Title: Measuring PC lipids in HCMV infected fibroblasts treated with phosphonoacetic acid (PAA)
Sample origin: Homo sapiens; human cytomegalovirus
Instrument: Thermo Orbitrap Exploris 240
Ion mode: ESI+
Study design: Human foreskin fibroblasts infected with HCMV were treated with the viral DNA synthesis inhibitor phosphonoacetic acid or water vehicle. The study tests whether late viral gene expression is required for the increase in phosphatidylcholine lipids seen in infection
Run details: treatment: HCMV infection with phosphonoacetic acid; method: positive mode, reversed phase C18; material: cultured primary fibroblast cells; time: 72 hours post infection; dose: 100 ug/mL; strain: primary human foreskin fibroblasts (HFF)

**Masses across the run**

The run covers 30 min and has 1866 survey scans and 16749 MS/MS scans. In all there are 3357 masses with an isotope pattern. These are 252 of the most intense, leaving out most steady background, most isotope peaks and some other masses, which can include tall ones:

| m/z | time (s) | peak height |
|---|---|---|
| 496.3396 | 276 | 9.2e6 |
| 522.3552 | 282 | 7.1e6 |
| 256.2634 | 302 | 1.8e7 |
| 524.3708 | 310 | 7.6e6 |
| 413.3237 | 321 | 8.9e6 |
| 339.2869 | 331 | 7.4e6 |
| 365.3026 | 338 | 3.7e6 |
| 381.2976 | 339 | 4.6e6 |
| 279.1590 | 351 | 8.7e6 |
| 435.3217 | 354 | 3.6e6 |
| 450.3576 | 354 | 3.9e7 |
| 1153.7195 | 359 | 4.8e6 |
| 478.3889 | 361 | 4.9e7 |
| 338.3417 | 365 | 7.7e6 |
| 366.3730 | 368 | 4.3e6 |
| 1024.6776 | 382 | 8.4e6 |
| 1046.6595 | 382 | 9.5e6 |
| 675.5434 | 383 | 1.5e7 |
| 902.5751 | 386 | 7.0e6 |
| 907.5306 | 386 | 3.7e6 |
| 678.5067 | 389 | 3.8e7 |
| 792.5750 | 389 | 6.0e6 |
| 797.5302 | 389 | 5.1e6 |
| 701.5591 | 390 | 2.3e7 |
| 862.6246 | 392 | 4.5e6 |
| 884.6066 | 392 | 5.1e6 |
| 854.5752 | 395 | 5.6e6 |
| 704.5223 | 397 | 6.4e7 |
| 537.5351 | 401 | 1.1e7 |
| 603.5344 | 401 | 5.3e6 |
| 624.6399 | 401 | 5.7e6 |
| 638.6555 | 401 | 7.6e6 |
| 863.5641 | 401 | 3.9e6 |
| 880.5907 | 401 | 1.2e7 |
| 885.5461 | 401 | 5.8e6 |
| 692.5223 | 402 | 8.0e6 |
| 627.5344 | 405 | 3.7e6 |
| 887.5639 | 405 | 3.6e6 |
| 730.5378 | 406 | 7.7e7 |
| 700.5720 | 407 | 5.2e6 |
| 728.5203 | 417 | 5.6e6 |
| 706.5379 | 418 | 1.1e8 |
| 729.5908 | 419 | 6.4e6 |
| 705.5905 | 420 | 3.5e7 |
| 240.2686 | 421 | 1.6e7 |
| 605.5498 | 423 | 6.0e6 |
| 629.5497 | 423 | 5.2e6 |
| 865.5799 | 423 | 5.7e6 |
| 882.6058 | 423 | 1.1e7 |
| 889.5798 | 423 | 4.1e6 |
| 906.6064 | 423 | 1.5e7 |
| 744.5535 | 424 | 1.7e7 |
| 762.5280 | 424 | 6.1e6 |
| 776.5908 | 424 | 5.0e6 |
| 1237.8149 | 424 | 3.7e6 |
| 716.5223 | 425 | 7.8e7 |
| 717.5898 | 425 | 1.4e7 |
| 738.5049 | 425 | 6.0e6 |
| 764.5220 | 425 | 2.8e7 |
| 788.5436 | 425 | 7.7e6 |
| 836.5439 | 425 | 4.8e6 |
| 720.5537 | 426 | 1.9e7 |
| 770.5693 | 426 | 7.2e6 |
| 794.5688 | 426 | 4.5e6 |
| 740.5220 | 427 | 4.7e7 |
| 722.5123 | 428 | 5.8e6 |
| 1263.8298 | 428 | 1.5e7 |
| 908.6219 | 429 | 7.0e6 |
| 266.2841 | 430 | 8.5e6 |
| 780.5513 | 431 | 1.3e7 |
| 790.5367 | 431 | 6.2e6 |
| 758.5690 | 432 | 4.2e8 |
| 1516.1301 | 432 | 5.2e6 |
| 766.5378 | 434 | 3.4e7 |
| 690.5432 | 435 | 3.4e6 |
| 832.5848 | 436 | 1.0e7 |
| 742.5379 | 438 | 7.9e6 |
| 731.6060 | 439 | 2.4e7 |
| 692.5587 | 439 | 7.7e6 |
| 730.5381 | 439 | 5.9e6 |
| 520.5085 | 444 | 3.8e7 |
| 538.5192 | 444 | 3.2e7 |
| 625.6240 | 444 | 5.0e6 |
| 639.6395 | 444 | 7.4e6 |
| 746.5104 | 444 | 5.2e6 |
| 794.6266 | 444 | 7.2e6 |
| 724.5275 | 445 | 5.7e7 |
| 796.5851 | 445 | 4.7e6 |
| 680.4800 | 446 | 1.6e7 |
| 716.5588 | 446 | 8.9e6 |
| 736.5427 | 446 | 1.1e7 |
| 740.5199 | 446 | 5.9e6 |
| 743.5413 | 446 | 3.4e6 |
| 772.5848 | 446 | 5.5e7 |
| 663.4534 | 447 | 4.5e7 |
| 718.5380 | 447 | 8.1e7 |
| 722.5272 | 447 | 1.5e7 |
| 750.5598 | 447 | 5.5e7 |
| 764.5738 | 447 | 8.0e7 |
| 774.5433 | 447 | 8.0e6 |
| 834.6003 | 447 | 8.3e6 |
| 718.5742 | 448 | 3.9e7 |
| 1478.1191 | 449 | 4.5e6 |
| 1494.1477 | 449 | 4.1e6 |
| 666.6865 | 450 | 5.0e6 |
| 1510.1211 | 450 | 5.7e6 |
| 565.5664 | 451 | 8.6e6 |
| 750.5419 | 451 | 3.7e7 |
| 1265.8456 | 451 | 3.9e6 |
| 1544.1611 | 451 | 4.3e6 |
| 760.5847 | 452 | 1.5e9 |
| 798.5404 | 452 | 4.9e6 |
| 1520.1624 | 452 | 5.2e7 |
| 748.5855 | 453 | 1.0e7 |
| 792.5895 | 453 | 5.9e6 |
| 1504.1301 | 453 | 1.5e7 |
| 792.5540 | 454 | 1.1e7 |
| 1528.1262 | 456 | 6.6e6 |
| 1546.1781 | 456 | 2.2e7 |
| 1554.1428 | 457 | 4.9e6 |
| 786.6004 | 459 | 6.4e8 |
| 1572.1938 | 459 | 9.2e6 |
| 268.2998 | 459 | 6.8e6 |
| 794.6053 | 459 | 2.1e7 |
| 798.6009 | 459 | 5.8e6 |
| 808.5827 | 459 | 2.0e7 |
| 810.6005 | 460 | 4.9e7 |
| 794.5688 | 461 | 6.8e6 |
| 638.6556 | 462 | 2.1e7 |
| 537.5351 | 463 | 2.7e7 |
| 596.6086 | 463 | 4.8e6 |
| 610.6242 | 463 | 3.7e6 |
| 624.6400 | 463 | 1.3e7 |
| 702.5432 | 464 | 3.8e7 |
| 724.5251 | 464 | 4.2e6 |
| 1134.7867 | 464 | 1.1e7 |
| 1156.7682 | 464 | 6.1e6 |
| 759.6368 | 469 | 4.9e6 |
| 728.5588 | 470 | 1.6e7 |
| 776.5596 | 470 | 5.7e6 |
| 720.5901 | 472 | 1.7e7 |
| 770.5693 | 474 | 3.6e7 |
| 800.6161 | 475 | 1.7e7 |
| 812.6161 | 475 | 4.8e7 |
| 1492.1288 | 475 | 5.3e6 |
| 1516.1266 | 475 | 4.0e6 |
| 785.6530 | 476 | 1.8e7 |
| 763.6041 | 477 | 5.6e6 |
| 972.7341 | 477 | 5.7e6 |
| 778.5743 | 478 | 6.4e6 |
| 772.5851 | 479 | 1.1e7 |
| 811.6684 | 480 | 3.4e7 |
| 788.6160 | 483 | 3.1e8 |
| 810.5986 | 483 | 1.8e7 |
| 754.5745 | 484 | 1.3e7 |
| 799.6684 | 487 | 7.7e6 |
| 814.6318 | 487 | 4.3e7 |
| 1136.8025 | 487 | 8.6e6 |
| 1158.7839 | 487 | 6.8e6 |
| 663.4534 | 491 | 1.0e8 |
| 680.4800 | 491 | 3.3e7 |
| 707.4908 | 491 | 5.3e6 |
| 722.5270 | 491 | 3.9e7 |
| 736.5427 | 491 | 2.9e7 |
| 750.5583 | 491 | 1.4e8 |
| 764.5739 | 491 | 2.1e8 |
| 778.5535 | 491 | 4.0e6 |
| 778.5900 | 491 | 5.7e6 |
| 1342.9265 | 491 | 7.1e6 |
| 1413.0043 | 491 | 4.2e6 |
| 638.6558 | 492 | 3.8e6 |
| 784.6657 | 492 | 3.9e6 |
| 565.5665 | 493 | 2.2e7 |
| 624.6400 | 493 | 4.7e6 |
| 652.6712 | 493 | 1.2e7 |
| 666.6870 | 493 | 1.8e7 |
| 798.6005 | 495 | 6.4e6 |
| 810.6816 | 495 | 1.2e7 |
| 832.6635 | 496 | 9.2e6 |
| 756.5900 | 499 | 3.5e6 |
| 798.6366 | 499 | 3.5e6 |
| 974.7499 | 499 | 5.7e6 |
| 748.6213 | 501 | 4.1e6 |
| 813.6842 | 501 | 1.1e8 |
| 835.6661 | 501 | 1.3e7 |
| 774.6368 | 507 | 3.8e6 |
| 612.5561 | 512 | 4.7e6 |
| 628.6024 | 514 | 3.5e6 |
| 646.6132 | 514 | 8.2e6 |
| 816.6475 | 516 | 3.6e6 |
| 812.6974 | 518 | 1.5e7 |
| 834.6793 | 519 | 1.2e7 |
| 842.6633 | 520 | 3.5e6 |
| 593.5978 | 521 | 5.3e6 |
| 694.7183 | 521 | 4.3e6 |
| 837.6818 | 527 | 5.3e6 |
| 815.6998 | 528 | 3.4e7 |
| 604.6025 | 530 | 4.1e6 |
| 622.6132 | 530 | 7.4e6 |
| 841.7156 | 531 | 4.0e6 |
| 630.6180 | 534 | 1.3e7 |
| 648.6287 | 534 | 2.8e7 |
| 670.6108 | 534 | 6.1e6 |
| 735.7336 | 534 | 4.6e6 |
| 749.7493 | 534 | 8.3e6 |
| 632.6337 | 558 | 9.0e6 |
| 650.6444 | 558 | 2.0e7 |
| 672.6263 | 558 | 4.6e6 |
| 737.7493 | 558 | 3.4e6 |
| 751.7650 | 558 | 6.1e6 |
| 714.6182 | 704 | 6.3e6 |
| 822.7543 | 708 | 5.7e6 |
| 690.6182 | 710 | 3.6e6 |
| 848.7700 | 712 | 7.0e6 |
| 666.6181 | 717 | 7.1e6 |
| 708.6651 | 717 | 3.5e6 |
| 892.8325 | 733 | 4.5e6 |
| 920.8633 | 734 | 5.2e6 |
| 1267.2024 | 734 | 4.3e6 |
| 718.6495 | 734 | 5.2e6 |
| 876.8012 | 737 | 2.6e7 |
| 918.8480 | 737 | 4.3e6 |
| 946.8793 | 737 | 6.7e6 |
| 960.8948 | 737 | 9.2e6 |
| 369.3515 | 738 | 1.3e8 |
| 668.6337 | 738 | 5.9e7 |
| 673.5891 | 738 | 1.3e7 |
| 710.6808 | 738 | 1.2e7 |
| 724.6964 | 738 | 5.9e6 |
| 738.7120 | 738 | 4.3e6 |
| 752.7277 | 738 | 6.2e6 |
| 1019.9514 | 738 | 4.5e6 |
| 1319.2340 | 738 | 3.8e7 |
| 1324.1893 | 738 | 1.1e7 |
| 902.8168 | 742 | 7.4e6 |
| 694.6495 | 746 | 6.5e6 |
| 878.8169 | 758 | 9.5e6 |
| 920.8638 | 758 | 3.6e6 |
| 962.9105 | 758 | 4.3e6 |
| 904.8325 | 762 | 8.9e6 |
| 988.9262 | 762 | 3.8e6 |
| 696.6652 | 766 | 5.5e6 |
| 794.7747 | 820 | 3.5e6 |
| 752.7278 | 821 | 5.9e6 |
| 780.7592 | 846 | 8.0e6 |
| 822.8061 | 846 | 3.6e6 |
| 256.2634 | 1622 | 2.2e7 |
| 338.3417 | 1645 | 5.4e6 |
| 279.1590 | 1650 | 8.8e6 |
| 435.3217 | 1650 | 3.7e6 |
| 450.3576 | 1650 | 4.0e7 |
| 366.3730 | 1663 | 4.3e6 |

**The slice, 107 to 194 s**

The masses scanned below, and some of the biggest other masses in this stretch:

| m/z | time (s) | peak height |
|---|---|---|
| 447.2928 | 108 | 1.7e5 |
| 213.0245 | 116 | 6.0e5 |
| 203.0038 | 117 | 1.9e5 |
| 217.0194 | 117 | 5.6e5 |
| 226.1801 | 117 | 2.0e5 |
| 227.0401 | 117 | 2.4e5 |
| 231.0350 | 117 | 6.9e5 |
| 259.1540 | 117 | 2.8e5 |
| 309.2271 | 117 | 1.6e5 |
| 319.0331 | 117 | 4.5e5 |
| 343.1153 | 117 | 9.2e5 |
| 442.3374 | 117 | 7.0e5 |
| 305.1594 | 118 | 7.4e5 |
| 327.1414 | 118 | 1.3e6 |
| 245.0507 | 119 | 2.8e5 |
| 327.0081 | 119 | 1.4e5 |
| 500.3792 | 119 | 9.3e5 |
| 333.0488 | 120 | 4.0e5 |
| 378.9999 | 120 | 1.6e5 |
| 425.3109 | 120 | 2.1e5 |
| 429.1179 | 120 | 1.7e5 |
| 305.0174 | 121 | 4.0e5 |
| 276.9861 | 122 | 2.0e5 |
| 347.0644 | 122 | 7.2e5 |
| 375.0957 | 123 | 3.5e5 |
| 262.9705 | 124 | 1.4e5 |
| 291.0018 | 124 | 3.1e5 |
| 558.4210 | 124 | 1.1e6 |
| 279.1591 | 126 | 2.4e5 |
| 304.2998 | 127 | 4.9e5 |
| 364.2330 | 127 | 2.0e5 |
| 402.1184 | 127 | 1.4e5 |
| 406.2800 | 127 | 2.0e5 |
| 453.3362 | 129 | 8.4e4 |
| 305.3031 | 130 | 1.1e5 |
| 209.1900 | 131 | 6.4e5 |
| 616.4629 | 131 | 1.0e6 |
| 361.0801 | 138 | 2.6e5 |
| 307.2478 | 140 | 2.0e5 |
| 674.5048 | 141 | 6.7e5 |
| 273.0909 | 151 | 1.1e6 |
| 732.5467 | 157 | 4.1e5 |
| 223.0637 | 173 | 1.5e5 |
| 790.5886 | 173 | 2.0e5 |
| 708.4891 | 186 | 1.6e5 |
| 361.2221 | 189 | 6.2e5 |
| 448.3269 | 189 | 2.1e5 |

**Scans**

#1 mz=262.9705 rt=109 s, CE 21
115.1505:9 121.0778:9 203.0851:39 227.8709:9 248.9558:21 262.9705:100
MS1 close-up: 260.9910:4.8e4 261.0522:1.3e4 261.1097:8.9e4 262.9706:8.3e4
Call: Likely inorganic or metal-containing ion. This scan alone may not settle the call.

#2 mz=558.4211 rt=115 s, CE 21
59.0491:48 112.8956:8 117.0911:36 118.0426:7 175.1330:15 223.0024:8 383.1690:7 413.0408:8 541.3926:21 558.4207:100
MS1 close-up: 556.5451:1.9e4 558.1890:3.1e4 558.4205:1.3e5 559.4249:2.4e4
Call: [M+NH4]+ of C27H56O10, probably PPG (9), CC(O)COC(C)COC(C)COC(C)COC(C)COC(C)COC(C)COC(C)COC(C)CO.
Candidates for C27H56O10 [M+NH4]+, with the chance of each: PPG (9), CC(O)COC(C)COC(C)COC(C)COC(C)COC(C)COC(C)COC(C)COC(C)CO, p=0.82; something else, p=0.18
Peak formulas, by exact mass: 59.0491: C3H7O+; 117.0911: C6H13O2+; 175.1330: C9H19O3+; 558.4207: C27H60NO10+ precursor

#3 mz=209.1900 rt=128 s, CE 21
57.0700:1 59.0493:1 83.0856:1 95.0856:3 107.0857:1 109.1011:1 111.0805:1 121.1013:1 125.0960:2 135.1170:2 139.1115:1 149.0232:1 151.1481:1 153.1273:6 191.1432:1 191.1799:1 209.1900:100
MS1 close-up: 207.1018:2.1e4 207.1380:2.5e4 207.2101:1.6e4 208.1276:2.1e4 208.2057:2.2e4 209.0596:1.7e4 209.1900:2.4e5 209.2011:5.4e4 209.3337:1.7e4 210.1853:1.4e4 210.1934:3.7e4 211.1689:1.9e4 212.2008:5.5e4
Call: Ion formula C14H25O+; adduct and structure open.
Peak formulas, by exact mass: 57.0700: C4H9+ (loss of C10H16O); 59.0493: C3H7O+ (loss of C11H18); 83.0856: C6H11+ (loss of C8H14O); 95.0856: C7H11+ (loss of C7H14O); 107.0857: C8H11+ (loss of C6H14O); 109.1011: C8H13+ (loss of C6H12O); 111.0805: C7H11O+ (loss of C7H14); 121.1013: C9H13+ (loss of C5H12O); 125.0960: C8H13O+ (loss of C6H12); 135.1170: C10H15+ (loss of C4H10O); 139.1115: C9H15O+ (loss of C5H10); 151.1481: C11H19+ (loss of C3H6O); 153.1273: C10H17O+ (loss of C4H8); 191.1799: C14H23+ (loss of H2O); 209.1900: C14H25O+ precursor

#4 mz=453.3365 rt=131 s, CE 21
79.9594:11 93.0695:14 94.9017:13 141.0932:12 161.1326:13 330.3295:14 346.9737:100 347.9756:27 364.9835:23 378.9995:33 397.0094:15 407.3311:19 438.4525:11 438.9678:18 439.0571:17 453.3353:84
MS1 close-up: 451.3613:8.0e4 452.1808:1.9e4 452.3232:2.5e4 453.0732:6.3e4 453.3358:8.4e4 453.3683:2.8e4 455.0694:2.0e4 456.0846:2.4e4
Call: Not annotated. The spectrum may be mixed.

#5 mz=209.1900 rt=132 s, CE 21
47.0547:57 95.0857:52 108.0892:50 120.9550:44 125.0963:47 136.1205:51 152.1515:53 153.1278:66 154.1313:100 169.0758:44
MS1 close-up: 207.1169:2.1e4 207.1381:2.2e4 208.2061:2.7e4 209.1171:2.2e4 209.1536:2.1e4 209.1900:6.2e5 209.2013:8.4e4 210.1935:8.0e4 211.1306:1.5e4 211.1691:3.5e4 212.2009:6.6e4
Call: Ion formula C14H25O+; adduct and structure open. This scan alone may not settle the call. Some main peaks are unassigned, so the spectrum may be mixed.

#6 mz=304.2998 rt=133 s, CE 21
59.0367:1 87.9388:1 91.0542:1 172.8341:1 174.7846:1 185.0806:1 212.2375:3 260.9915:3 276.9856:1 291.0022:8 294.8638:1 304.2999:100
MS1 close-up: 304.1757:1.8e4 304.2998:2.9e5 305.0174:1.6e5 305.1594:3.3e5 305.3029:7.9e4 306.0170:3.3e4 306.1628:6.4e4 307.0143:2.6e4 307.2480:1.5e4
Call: Best ion formula, uncertain: C21H38N+.

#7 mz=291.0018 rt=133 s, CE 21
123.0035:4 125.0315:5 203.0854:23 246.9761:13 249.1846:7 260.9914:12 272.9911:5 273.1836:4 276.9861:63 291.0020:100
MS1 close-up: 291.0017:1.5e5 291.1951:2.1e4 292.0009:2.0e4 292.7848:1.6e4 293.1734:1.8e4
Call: Likely inorganic or metal-containing ion.

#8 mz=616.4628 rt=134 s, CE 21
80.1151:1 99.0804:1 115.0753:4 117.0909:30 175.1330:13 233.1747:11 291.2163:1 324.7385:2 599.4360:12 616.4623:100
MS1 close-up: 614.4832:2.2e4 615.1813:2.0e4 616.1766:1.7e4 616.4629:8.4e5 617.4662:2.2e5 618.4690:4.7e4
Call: PPG (10), CC(O)COC(C)COC(C)COC(C)COC(C)COC(C)COC(C)COC(C)COC(C)COC(C)CO or a close isomer (C30H62O11, [M+NH4]+). Class: Organooxygen compounds.
Candidates for C30H62O11 [M+NH4]+, with the chance of each: PPG (10), CC(O)COC(C)COC(C)COC(C)COC(C)COC(C)COC(C)COC(C)COC(C)COC(C)CO, p=0.47; CC(O)COC(C)COC(C)COC(C)COC(C)COCC(C)OCC(C)OCC(C)OCC(C)OCC(C)O, p=0.10; something else, p=0.43
Peak formulas, by exact mass: 99.0804: C6H11O+; 115.0753: C6H11O2+; 117.0909: C6H13O2+; 175.1330: C9H19O3+; 233.1747: C12H25O4+; 291.2163: C15H31O5+; 599.4360: C30H63O11+ (loss of NH3); 616.4623: C30H66NO11+ precursor

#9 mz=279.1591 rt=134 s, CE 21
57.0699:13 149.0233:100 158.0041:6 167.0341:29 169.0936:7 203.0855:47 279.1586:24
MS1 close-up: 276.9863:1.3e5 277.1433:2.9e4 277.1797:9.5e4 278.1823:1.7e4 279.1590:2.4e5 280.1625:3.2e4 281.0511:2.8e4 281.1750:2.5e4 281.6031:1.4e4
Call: [M+H]+ of C16H22O4; best candidate, uncertain: MEHP, CCCCC(CC)COC(=O)c1ccccc1C(=O)O. Class: Benzene and substituted derivatives.
Candidates for C16H22O4 [M+H]+, with the chance of each: MEHP, CCCCC(CC)COC(=O)c1ccccc1C(=O)O, p=0.64; Octyl hydrogen phthalate, CCCCCCCCOC(=O)c1ccccc1C(=O)O, p=0.04; something else, p=0.32
Peak formulas, by exact mass: 57.0699: C4H9+; 149.0233: C8H5O3+ (loss of C8H18O); 167.0341: C8H7O4+ (loss of C8H16); 279.1586: C16H23O4+ precursor

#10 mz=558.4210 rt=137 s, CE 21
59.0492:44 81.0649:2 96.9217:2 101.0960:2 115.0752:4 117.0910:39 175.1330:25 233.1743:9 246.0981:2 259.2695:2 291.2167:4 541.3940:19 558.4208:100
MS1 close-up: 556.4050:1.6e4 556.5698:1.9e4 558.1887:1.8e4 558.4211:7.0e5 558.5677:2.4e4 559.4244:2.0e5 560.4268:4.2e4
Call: [M+NH4]+ of C27H56O10, probably PPG (9), CC(O)COC(C)COC(C)COC(C)COC(C)COC(C)COC(C)COC(C)COC(C)CO. Class: Organooxygen compounds.
Candidates for C27H56O10 [M+NH4]+, with the chance of each: PPG (9), CC(O)COC(C)COC(C)COC(C)COC(C)COC(C)COC(C)COC(C)COC(C)CO, p=0.87; something else, p=0.13
Peak formulas, by exact mass: 59.0492: C3H7O+; 101.0960: C6H13O+; 115.0752: C6H11O2+; 117.0910: C6H13O2+; 175.1330: C9H19O3+; 233.1743: C12H25O4+; 246.0981: C10H16NO6+; 291.2167: C15H31O5+; 541.3940: C27H57O10+ (loss of NH3); 558.4208: C27H60NO10+ precursor

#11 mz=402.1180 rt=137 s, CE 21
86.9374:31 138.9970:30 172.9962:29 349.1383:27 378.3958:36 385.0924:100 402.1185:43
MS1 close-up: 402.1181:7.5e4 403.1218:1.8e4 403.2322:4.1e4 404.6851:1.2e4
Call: Best ion formula, uncertain: C20H20NO8+. This scan alone may not settle the call.
Peak formulas, by exact mass: 172.9962: C5H3NO6+•; 385.0924: C20H17O8+ (loss of NH3); 402.1185: C20H20NO8+ precursor

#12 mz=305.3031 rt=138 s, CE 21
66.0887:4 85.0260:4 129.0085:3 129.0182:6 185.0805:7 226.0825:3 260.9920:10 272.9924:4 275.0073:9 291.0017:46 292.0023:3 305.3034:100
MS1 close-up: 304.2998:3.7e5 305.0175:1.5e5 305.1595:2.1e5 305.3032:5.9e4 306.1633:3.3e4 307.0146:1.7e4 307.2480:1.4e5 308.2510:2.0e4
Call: Ion formula C21H38N+; adduct and structure open. The selected precursor is its M+1 isotope peak. The spectrum may be mixed.

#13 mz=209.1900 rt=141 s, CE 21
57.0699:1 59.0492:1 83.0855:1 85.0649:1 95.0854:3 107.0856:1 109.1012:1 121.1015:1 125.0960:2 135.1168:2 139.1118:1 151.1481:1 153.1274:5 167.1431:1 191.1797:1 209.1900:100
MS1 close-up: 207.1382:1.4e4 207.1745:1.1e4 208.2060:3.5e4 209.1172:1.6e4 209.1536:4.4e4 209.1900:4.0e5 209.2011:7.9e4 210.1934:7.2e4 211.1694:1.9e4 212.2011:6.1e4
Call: Ion formula C14H25O+; adduct and structure open.
Peak formulas, by exact mass: 57.0699: C4H9+ (loss of C10H16O); 59.0492: C3H7O+ (loss of C11H18); 83.0855: C6H11+ (loss of C8H14O); 85.0649: C5H9O+ (loss of C9H16); 95.0854: C7H11+ (loss of C7H14O); 107.0856: C8H11+ (loss of C6H14O); 109.1012: C8H13+ (loss of C6H12O); 121.1015: C9H13+ (loss of C5H12O); 125.0960: C8H13O+ (loss of C6H12); 135.1168: C10H15+ (loss of C4H10O); 139.1118: C9H15O+ (loss of C5H10); 151.1481: C11H19+ (loss of C3H6O); 153.1274: C10H17O+ (loss of C4H8); 167.1431: C11H19O+ (loss of C3H6); 191.1797: C14H23+ (loss of H2O); 209.1900: C14H25O+ precursor

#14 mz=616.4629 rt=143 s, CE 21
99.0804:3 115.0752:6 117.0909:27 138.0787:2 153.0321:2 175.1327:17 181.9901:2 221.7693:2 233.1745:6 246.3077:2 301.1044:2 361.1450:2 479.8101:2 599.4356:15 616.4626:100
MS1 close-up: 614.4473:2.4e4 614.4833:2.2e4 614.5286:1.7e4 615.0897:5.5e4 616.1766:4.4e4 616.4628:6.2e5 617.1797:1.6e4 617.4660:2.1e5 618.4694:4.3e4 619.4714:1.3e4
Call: PPG (10), CC(O)COC(C)COC(C)COC(C)COC(C)COC(C)COC(C)COC(C)COC(C)COC(C)CO or a close isomer (C30H62O11, [M+NH4]+).
Candidates for C30H62O11 [M+NH4]+, with the chance of each: PPG (10), CC(O)COC(C)COC(C)COC(C)COC(C)COC(C)COC(C)COC(C)COC(C)COC(C)CO, p=0.46; CC(O)COC(C)COC(C)COC(C)COC(C)COCC(C)OCC(C)OCC(C)OCC(C)OCC(C)O, p=0.10; something else, p=0.44
Peak formulas, by exact mass: 99.0804: C6H11O+; 115.0752: C6H11O2+; 117.0909: C6H13O2+; 175.1327: C9H19O3+; 233.1745: C12H25O4+; 599.4356: C30H63O11+ (loss of NH3); 616.4626: C30H66NO11+ precursor

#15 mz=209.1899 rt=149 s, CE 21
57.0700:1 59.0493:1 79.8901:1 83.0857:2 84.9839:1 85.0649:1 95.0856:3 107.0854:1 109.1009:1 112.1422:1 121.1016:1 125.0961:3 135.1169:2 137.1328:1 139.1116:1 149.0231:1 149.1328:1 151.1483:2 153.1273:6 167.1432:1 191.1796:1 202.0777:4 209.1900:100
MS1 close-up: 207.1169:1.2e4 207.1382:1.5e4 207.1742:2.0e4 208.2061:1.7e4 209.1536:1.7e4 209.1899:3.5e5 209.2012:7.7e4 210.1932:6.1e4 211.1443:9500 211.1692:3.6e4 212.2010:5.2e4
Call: Ion formula C14H25O+; adduct and structure open.
Peak formulas, by exact mass: 57.0700: C4H9+ (loss of C10H16O); 59.0493: C3H7O+ (loss of C11H18); 83.0857: C6H11+ (loss of C8H14O); 85.0649: C5H9O+ (loss of C9H16); 95.0856: C7H11+ (loss of C7H14O); 107.0854: C8H11+ (loss of C6H14O); 109.1009: C8H13+ (loss of C6H12O); 121.1016: C9H13+ (loss of C5H12O); 125.0961: C8H13O+ (loss of C6H12); 135.1169: C10H15+ (loss of C4H10O); 137.1328: C10H17+ (loss of C4H8O); 139.1116: C9H15O+ (loss of C5H10); 149.1328: C11H17+ (loss of C3H8O); 151.1483: C11H19+ (loss of C3H6O); 153.1273: C10H17O+ (loss of C4H8); 167.1432: C11H19O+ (loss of C3H6); 191.1796: C14H23+ (loss of H2O); 209.1900: C14H25O+ precursor

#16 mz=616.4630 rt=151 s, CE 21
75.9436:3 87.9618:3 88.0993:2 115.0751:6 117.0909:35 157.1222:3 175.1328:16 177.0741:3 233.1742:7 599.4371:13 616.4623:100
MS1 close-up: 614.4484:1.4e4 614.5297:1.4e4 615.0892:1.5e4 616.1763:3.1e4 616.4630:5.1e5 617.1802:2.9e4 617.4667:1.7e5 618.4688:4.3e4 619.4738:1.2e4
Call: PPG (10), CC(O)COC(C)COC(C)COC(C)COC(C)COC(C)COC(C)COC(C)COC(C)COC(C)CO or a close isomer (C30H62O11, [M+NH4]+). Class: Organooxygen compounds.
Candidates for C30H62O11 [M+NH4]+, with the chance of each: PPG (10), CC(O)COC(C)COC(C)COC(C)COC(C)COC(C)COC(C)COC(C)COC(C)COC(C)CO, p=0.46; CC(O)COC(C)COC(C)COC(C)COC(C)COCC(C)OCC(C)OCC(C)OCC(C)OCC(C)O, p=0.10; something else, p=0.44
Peak formulas, by exact mass: 115.0751: C6H11O2+; 117.0909: C6H13O2+; 157.1222: C9H17O2+; 175.1328: C9H19O3+; 233.1742: C12H25O4+; 599.4371: C30H63O11+ (loss of NH3); 616.4623: C30H66NO11+ precursor

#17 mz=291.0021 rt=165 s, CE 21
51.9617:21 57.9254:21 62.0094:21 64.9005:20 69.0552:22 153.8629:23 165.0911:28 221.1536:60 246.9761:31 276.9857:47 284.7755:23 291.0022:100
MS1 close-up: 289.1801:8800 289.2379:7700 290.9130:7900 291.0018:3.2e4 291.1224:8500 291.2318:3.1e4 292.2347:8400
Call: Likely inorganic or metal-containing ion. The spectrum may be mixed.

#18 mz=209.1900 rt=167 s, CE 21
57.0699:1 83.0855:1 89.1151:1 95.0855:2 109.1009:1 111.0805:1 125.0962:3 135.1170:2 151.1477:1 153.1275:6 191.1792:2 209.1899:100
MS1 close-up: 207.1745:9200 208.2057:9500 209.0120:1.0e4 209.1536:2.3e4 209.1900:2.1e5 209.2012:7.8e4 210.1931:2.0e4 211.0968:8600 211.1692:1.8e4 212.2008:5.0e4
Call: Ion formula C14H25O+; adduct and structure open.
Peak formulas, by exact mass: 57.0699: C4H9+ (loss of C10H16O); 83.0855: C6H11+ (loss of C8H14O); 95.0855: C7H11+ (loss of C7H14O); 109.1009: C8H13+ (loss of C6H12O); 111.0805: C7H11O+ (loss of C7H14); 125.0962: C8H13O+ (loss of C6H12); 135.1170: C10H15+ (loss of C4H10O); 151.1477: C11H19+ (loss of C3H6O); 153.1275: C10H17O+ (loss of C4H8); 191.1792: C14H23+ (loss of H2O); 209.1899: C14H25O+ precursor

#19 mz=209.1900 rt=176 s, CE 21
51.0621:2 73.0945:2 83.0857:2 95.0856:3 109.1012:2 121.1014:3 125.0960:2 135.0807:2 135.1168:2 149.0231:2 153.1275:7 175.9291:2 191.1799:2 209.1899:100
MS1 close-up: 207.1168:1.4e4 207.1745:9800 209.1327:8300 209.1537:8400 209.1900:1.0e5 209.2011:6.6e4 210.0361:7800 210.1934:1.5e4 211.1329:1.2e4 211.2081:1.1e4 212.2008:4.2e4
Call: Ion formula C14H25O+; adduct and structure open.
Peak formulas, by exact mass: 83.0857: C6H11+ (loss of C8H14O); 95.0856: C7H11+ (loss of C7H14O); 109.1012: C8H13+ (loss of C6H12O); 121.1014: C9H13+ (loss of C5H12O); 125.0960: C8H13O+ (loss of C6H12); 135.1168: C10H15+ (loss of C4H10O); 153.1275: C10H17O+ (loss of C4H8); 191.1799: C14H23+ (loss of H2O); 209.1899: C14H25O+ precursor

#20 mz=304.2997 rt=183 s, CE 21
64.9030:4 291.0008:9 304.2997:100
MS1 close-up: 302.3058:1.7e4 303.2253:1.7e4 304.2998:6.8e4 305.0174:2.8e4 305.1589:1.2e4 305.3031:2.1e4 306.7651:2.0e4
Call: Best ion formula, uncertain: C21H38N+. This scan alone may not settle the call.

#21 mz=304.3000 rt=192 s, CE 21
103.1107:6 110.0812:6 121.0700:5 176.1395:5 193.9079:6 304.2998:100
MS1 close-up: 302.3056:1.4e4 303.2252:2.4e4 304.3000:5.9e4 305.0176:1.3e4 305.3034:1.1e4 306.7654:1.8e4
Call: Ion formula C21H38N+; adduct and structure open. This scan alone may not settle the call.

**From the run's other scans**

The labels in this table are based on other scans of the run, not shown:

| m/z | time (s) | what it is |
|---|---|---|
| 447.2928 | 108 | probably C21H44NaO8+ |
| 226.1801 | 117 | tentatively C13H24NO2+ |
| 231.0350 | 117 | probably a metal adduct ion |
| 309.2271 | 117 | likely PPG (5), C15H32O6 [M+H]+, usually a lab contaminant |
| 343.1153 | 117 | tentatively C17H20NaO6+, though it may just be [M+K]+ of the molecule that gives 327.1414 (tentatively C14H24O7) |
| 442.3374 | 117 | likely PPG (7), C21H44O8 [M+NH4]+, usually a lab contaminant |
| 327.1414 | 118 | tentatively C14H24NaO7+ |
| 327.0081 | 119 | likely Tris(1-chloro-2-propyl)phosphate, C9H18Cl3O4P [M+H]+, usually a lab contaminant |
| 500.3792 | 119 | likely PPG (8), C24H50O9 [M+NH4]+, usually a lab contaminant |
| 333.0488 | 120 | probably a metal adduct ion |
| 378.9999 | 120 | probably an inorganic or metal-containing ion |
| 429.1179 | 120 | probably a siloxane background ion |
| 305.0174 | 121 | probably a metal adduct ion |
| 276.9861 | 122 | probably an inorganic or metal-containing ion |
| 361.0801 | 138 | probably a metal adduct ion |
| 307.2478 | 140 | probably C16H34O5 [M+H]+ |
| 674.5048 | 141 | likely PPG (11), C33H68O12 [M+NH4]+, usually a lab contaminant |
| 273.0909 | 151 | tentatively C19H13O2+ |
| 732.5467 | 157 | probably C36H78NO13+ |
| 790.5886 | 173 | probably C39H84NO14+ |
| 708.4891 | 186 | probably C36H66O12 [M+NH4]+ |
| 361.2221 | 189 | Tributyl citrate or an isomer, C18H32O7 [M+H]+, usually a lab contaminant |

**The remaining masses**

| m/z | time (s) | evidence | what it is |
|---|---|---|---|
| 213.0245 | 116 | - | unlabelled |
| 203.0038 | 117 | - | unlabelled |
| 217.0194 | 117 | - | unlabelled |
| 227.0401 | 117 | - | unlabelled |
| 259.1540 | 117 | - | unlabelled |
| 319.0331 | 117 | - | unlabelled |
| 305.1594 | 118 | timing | probably [M+H]+ of the molecule that gives 327.1414 (tentatively C14H24O7) |
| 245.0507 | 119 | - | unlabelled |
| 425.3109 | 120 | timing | probably [M+H]+ of the molecule that gives 442.3374 (likely PPG (7)), usually a lab contaminant |
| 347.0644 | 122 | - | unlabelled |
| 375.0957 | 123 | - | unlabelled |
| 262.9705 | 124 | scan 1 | probably an inorganic or metal-containing ion |
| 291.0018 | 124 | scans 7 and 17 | probably an inorganic or metal-containing ion |
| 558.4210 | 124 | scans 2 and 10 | likely PPG (9), C27H56O10 [M+NH4]+, usually a lab contaminant |
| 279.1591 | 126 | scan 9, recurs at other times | tentatively MEHP, C16H22O4 [M+H]+, usually a lab contaminant (perhaps background, or a peak's tail) |
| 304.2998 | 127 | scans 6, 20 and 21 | tentatively C21H38N+ |
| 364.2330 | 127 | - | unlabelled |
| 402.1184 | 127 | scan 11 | tentatively C20H20NO8+ |
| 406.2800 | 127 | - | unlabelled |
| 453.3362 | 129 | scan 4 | unlabelled |
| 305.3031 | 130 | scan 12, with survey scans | probably an isotope peak of 304.2998 |
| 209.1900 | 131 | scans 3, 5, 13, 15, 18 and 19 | C14H25O+ |
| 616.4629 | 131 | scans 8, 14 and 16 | PPG (10) or an isomer, C30H62O11 [M+NH4]+, usually a lab contaminant |
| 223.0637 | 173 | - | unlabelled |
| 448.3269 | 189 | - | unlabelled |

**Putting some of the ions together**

- At 117 s, 2 masses probably come from one molecule, likely PPG (7) (C21H44O8), usually a lab contaminant: 442.3374 [M+NH4]+ and 425.3109 [M+H]+.
- At 118 s, 2 masses probably come from one molecule, C14H24O7: 327.1414 [M+Na]+ and 305.1594 [M+H]+.